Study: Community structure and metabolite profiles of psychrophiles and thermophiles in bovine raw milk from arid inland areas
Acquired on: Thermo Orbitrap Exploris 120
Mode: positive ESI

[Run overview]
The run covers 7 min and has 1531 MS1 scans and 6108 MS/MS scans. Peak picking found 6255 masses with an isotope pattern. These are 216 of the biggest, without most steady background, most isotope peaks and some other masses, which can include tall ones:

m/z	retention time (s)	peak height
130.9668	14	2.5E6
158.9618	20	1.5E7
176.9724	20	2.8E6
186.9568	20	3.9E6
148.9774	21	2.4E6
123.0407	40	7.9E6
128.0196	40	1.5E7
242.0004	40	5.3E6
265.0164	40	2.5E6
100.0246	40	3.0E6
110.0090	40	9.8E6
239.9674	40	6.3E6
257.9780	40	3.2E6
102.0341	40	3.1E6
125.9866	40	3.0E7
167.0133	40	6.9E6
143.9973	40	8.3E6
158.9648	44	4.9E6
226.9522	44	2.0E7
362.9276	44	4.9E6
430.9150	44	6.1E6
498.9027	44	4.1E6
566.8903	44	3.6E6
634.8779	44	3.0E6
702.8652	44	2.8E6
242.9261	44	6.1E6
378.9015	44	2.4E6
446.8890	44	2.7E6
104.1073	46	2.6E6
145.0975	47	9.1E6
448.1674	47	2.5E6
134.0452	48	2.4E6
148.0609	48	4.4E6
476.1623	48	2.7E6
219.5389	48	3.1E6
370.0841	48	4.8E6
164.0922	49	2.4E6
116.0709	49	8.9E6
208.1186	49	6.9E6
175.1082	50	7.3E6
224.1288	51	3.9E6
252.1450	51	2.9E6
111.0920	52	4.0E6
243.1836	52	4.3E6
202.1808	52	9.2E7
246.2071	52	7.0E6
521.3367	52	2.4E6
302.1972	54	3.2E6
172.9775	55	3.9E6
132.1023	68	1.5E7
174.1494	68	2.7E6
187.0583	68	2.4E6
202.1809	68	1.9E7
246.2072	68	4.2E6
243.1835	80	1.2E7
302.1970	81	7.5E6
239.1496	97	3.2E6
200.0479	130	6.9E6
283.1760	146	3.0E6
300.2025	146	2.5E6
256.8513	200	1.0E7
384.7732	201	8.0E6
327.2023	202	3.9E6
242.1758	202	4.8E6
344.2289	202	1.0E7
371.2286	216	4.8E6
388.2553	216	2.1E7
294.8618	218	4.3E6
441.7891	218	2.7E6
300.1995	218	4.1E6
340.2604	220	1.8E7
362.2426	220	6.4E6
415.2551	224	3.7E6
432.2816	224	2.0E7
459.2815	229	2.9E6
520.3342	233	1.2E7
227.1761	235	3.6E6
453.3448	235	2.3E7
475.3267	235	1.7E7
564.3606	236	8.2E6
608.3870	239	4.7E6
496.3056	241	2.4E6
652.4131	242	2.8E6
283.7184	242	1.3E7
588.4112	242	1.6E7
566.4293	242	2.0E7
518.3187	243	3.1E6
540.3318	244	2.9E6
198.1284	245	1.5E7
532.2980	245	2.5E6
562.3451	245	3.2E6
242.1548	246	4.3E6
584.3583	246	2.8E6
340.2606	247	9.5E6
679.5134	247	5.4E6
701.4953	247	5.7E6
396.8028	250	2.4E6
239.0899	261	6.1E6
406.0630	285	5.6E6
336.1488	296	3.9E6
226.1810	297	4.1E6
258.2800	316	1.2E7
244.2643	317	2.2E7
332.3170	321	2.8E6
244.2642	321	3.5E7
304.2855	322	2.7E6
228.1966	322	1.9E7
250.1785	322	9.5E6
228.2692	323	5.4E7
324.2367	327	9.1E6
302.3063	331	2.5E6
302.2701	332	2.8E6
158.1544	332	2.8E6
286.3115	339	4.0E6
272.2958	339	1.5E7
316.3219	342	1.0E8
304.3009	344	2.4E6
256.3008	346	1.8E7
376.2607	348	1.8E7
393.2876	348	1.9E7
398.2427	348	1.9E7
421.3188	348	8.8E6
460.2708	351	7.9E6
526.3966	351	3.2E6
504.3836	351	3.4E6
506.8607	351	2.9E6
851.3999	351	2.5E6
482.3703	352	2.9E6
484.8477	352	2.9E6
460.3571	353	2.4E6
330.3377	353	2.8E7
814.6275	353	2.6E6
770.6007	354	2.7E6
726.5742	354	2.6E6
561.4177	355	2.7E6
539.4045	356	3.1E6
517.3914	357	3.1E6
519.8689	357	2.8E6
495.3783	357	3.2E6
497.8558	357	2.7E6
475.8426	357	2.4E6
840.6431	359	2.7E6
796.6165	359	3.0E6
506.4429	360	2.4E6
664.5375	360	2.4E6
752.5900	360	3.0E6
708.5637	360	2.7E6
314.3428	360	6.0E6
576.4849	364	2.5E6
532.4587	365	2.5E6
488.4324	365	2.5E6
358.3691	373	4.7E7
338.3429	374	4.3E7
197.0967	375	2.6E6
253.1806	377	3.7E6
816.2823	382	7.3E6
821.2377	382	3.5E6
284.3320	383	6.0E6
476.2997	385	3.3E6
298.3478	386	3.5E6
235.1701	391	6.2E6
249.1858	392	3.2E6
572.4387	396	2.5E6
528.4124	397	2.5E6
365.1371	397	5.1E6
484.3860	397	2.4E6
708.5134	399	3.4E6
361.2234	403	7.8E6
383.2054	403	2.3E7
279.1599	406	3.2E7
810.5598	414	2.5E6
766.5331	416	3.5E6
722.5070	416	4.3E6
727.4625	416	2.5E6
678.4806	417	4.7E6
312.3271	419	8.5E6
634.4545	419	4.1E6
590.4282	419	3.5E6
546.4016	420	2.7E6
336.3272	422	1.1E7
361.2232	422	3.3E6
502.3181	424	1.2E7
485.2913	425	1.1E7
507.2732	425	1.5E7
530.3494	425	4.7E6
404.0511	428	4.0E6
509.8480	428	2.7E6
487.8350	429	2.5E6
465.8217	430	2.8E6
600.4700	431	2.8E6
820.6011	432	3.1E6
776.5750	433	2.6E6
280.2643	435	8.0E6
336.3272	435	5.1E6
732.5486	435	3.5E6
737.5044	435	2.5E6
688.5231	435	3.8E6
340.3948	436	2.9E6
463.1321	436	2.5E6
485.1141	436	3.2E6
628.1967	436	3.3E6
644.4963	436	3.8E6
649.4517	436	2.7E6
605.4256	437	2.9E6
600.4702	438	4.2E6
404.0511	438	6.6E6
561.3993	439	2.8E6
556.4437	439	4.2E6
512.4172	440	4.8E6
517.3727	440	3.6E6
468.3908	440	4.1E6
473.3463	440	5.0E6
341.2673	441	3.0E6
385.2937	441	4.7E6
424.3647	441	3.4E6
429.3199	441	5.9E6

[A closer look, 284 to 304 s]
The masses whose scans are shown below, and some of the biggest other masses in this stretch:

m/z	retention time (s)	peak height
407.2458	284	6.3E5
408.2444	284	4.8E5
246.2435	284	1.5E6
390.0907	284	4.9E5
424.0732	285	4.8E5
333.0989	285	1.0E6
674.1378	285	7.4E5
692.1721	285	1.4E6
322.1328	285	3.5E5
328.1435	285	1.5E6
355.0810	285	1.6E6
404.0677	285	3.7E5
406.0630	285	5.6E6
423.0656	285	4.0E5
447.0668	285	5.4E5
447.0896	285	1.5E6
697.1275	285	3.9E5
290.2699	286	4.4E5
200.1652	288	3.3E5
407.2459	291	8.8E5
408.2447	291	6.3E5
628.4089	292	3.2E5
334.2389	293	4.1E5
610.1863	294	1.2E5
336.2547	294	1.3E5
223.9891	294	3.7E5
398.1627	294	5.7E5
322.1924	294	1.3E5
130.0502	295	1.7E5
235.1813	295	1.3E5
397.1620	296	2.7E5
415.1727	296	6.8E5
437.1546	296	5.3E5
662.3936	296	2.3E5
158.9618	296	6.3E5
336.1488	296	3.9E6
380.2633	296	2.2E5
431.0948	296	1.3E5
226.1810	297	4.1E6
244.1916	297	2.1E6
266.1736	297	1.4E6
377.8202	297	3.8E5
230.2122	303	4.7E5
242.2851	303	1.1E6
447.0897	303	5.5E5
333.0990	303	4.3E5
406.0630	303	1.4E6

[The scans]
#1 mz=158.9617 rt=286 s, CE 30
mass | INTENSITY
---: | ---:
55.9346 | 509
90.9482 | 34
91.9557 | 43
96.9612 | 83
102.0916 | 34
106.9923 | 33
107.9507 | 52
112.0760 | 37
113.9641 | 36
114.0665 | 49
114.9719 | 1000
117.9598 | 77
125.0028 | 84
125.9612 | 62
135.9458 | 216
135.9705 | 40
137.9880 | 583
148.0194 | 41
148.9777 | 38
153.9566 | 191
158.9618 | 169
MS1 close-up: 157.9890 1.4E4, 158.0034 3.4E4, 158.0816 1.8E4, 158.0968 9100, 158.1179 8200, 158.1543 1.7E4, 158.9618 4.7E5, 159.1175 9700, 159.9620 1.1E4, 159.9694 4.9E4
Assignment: Reads as salt cluster ion. (p = 0.80)

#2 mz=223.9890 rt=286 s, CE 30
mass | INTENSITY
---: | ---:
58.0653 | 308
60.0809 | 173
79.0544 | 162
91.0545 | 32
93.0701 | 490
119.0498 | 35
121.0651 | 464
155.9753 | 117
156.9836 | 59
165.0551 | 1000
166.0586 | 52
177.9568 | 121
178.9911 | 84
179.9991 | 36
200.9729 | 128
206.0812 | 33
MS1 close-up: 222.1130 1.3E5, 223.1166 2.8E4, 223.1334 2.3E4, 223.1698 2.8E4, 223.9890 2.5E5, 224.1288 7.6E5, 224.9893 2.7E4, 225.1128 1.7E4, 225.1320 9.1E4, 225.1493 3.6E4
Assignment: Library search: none. No confident formula. The spectrum may be mixed.

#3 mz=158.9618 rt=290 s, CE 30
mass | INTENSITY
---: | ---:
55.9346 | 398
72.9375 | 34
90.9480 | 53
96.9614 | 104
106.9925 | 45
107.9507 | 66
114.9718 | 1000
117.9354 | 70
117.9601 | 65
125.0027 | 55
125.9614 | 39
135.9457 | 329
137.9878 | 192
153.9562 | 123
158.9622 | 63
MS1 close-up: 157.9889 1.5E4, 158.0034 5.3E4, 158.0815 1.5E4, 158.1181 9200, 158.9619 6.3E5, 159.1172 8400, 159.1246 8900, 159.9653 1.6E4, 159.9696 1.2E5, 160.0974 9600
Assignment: Reads as salt cluster ion. (p = 0.80)

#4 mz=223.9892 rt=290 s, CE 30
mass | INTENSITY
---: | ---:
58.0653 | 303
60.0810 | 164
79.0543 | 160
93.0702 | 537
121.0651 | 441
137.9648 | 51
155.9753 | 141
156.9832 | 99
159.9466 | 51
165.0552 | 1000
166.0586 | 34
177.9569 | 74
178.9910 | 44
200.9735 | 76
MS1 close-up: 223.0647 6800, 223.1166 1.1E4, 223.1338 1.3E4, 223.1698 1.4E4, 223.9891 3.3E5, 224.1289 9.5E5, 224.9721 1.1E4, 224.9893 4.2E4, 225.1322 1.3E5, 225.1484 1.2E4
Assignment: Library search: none. No confident formula. The spectrum may be mixed.

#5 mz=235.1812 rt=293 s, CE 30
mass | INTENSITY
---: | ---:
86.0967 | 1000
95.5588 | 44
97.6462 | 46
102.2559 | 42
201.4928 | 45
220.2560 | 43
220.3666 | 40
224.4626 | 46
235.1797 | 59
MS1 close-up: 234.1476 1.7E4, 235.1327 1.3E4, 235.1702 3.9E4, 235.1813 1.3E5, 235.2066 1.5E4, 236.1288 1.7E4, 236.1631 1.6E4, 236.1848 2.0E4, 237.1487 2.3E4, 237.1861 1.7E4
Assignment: Likely formula C14H22N2O ([M+H]+, ion C14H23N2O+). This scan alone may not settle the call. (p = 0.81).
Fragment ions: 86.0967: C5H12N+ | 235.1797: C14H23N2O+ (precursor)

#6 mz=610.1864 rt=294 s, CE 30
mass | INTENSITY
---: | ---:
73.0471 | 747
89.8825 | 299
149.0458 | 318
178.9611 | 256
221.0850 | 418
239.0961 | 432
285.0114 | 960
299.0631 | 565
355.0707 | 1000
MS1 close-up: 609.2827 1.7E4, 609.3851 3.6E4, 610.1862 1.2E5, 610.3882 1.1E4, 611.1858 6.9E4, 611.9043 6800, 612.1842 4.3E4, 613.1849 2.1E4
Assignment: Reads as siloxane background ion. (p = 0.95)

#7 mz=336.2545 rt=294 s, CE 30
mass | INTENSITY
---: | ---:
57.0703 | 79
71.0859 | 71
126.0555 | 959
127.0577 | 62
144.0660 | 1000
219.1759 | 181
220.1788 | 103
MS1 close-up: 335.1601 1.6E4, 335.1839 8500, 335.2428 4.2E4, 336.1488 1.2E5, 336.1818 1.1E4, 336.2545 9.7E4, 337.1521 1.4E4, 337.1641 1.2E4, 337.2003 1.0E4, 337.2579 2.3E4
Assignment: Ion formula C20H34NO3+; adduct and structure open. (p = 0.95).
Fragment ions: 57.0703: C4H9+ | 71.0859: C5H11+ | 126.0555: C6H8NO2+ | 144.0660: C6H10NO3+ | 219.1759: C15H23O+

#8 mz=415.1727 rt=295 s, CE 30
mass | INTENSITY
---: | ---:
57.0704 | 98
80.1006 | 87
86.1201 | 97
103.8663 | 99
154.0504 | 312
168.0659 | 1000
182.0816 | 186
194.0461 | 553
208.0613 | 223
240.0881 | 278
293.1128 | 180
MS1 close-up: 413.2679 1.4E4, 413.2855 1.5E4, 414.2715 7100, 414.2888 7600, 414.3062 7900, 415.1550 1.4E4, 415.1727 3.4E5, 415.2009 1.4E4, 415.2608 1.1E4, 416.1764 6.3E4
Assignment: Best ion formula, uncertain: C18H27N2O9+. This ion alone may not settle the call. (p = 0.74).
Fragment ions: 57.0704: C4H9+ | 154.0504: C7H8NO3+ | 168.0659: C8H10NO3+ | 182.0816: C9H12NO3+ | 194.0461: C9H8NO4+ | 208.0613: C10H10NO4+ | 240.0881: C11H14NO5+

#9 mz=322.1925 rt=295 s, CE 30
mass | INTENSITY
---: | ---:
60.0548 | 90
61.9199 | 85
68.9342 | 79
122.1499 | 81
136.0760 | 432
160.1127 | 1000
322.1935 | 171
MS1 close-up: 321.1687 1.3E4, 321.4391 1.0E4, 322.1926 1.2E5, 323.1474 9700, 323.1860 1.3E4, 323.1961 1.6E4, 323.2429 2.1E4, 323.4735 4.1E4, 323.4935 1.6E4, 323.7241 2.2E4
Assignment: Best ion formula, uncertain: C20H24N3O+. (p = 0.82).
Fragment ions: 136.0760: C8H10NO+ | 160.1127: C11H14N+ | 322.1935: C20H24N3O+ (precursor)

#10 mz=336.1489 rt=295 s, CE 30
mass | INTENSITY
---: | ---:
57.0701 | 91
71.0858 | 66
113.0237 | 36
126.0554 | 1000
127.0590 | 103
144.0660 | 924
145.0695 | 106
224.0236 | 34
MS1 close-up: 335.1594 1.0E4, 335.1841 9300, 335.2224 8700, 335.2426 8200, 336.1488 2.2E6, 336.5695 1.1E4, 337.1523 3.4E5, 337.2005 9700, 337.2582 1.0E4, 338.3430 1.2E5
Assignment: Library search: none. Formula candidates: C14H26NO6S+ 0.79. If right, neutral C14H25NO6S, [M+H]+. If C14H26NO6S+: assigned ions: 144.0660 C6H10NO3+, 126.0554 C6H8NO2+, 71.0858 C5H11+, 57.0701 C4H9+.

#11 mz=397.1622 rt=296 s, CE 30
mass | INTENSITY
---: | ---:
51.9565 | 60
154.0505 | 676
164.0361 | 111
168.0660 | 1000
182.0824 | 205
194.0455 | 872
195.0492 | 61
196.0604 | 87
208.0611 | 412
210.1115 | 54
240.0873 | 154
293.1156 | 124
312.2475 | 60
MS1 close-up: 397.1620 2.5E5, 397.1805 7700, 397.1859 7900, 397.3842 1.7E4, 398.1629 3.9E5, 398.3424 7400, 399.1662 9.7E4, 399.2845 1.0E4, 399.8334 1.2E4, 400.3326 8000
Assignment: Elutes with scan 8, and together they fit one molecule, C18H26N2O9, as [M+H]+ there and [M+H-H2O]+ here. Without that clue: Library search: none. No confident formula. Small ions: 168.0660 C8H10NO3+, 154.0505 C7H8NO3+.

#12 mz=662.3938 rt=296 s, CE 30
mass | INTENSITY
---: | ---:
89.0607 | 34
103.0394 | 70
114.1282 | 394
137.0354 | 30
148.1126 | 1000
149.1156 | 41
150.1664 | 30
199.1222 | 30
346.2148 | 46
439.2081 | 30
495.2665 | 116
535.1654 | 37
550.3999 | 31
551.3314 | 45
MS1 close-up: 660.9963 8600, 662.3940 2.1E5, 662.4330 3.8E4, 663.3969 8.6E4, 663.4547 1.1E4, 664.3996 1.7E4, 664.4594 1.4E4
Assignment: Tentatively CCC(C)C1NC(=O)C2C(CCN2C(=O)C(CC(C)C)NC(=O)C(Cc2ccccc2)N(C)C)Oc2ccc(c(OC)c2)C=CNC1=O or a related isomer (C37H51N5O6, [M+H]+). (p = 0.52).
Fragment ions: 103.0394: C4H7O3+ | 114.1282: C7H16N+ | 148.1126: C10H14N+

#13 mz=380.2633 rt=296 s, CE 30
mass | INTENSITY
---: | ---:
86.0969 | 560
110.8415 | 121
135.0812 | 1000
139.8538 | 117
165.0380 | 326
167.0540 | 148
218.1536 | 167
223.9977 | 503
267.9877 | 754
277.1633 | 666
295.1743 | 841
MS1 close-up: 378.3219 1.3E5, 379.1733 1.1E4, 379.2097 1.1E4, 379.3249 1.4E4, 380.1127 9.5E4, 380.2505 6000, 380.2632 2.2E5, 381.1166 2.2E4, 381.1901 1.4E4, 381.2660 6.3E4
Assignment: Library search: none. No confident formula. Small ions: 135.0812 C9H11O+, 86.0969 C5H12N+. Often a marker: 86.0969 (leucine or isoleucine immonium); isomers are possible.

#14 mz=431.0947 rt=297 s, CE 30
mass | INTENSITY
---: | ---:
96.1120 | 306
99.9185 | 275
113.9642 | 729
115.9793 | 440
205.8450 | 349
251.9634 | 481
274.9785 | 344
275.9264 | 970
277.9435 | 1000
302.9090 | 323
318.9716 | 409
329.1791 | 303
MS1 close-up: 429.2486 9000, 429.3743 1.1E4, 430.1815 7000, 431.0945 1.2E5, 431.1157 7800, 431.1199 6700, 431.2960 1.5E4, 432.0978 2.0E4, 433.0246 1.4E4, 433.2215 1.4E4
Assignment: Reads as inorganic or metal-containing ion. (p = 0.65)

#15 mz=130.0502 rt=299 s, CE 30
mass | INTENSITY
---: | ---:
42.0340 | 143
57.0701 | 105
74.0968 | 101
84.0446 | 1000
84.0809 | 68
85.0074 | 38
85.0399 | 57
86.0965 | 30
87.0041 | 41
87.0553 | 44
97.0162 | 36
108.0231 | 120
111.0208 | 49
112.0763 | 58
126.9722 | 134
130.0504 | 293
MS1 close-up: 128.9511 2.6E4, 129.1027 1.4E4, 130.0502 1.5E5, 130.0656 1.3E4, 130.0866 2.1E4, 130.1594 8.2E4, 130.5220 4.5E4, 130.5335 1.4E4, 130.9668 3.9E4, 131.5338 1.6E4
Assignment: Likely Pyroglutamic acid, O=C1CCC(C(=O)O)N1 (C5H7NO3, [M+H]+). (p = 0.72) The spectrum may be mixed.
Fragment ions: 42.0340: C2H4N+ | 84.0446: C4H6NO+ | 130.0504: C5H8NO3+ (precursor)
Candidates for C5H7NO3 [M+H]+, with the chance of each: Pyroglutamic acid, O=C1CCC(C(=O)O)N1: 0.72 | other: 0.28

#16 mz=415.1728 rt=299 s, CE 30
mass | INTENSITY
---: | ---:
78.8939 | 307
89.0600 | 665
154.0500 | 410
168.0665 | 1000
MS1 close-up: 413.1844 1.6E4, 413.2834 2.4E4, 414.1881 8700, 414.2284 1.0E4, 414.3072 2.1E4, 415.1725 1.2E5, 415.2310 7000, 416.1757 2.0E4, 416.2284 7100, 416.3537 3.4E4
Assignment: Best ion formula, uncertain: C18H27N2O9+. This ion alone may not settle the call. (p = 0.70).
Fragment ions: 89.0600: C4H9O2+ | 154.0500: C7H8NO3+ | 168.0665: C8H10NO3+

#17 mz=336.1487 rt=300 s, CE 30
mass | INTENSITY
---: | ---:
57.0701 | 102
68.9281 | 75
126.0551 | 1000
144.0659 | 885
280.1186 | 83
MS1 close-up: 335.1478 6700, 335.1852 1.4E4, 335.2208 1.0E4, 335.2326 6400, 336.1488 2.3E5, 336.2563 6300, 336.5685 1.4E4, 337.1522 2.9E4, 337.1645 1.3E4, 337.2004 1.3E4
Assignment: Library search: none. Formula candidates: C14H26NO6S+ 0.82. If right, neutral C14H25NO6S, [M+H]+. If C14H26NO6S+: fragment formulas: 144.0659 C6H10NO3+, 126.0551 C6H8NO2+, 57.0701 C4H9+.

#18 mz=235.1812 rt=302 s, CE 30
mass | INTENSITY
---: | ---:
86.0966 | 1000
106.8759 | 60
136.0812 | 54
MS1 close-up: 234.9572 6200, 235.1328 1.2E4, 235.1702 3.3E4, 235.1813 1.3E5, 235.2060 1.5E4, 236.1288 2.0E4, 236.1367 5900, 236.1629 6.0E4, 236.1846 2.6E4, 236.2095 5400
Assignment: Likely formula C14H22N2O ([M+H]+, ion C14H23N2O+). (p = 0.86).
Fragment ions: 86.0966: C5H12N+

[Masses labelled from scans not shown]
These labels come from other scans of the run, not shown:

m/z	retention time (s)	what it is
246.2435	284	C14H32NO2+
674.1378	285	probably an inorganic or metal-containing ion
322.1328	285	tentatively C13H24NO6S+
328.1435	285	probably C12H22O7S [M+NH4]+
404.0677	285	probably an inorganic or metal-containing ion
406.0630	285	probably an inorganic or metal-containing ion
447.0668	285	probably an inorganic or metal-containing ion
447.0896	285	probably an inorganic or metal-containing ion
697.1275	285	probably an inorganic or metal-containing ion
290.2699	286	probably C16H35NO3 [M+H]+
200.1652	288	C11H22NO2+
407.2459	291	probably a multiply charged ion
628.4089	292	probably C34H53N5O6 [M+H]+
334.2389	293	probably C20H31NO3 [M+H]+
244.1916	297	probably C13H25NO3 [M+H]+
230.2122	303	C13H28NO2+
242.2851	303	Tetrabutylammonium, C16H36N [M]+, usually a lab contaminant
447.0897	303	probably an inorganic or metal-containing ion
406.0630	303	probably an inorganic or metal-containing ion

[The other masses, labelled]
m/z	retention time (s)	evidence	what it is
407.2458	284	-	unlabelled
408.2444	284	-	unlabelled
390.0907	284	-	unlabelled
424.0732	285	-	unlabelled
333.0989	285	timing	probably [M+Na]+ of the molecule that gives 328.1435 (C12H22O7S)
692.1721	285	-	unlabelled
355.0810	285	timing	probably [M+2Na-H]+ of the molecule that gives 328.1435 (C12H22O7S)
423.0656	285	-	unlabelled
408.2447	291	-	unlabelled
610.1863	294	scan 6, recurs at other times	probably a siloxane background ion (perhaps background, or a peak's tail)
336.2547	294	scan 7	C20H34NO3+
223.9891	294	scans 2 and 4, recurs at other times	unlabelled (perhaps background, or a peak's tail)
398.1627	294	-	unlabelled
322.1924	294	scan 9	tentatively C20H24N3O+
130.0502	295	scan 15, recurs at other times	likely Pyroglutamic acid, C5H7NO3 [M+H]+ (the spectrum may be mixed) (perhaps background, or a peak's tail)
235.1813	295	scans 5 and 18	probably C14H22N2O [M+H]+
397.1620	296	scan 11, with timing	probably [M+H-H2O]+ of the molecule that gives 415.1727 (tentatively C18H26N2O9)
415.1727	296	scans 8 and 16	tentatively C18H27N2O9+, which with 437.1546 and 397.1620 fits [M+H]+ of C18H26N2O9
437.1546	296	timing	probably [M+Na]+ of the molecule that gives 415.1727 (tentatively C18H26N2O9)
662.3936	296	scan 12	tentatively CCC(C)C1NC(=O)C2C(CCN2C(=O)C(CC(C)C)NC(=O)C(Cc2ccccc2)N(C)C)Oc2ccc(c(OC)c2)C=CNC1=O or an isomer, C37H51N5O6 [M+H]+
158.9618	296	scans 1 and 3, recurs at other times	probably a salt cluster ion (perhaps background, or a peak's tail)
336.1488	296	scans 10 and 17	unlabelled
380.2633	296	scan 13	unlabelled
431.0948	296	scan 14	probably an inorganic or metal-containing ion
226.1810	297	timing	probably [M+H-H2O]+ of the molecule that gives 244.1916 (C13H25NO3)
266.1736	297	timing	probably [M+Na]+ of the molecule that gives 244.1916 (C13H25NO3)
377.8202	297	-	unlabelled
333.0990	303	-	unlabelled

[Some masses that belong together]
- At 285 s, 3 masses probably come from one molecule, C12H22O7S: 328.1435 [M+NH4]+, 333.0989 [M+Na]+ and 355.0810 [M+2Na-H]+.
- At 296 s, 3 masses probably come from one molecule, C18H26N2O9: 415.1727 [M+H]+, 437.1546 [M+Na]+ and 397.1620 [M+H-H2O]+.
- At 297 s, 3 masses probably come from one molecule, C13H25NO3: 244.1916 [M+H]+, 266.1736 [M+Na]+ and 226.1810 [M+H-H2O]+.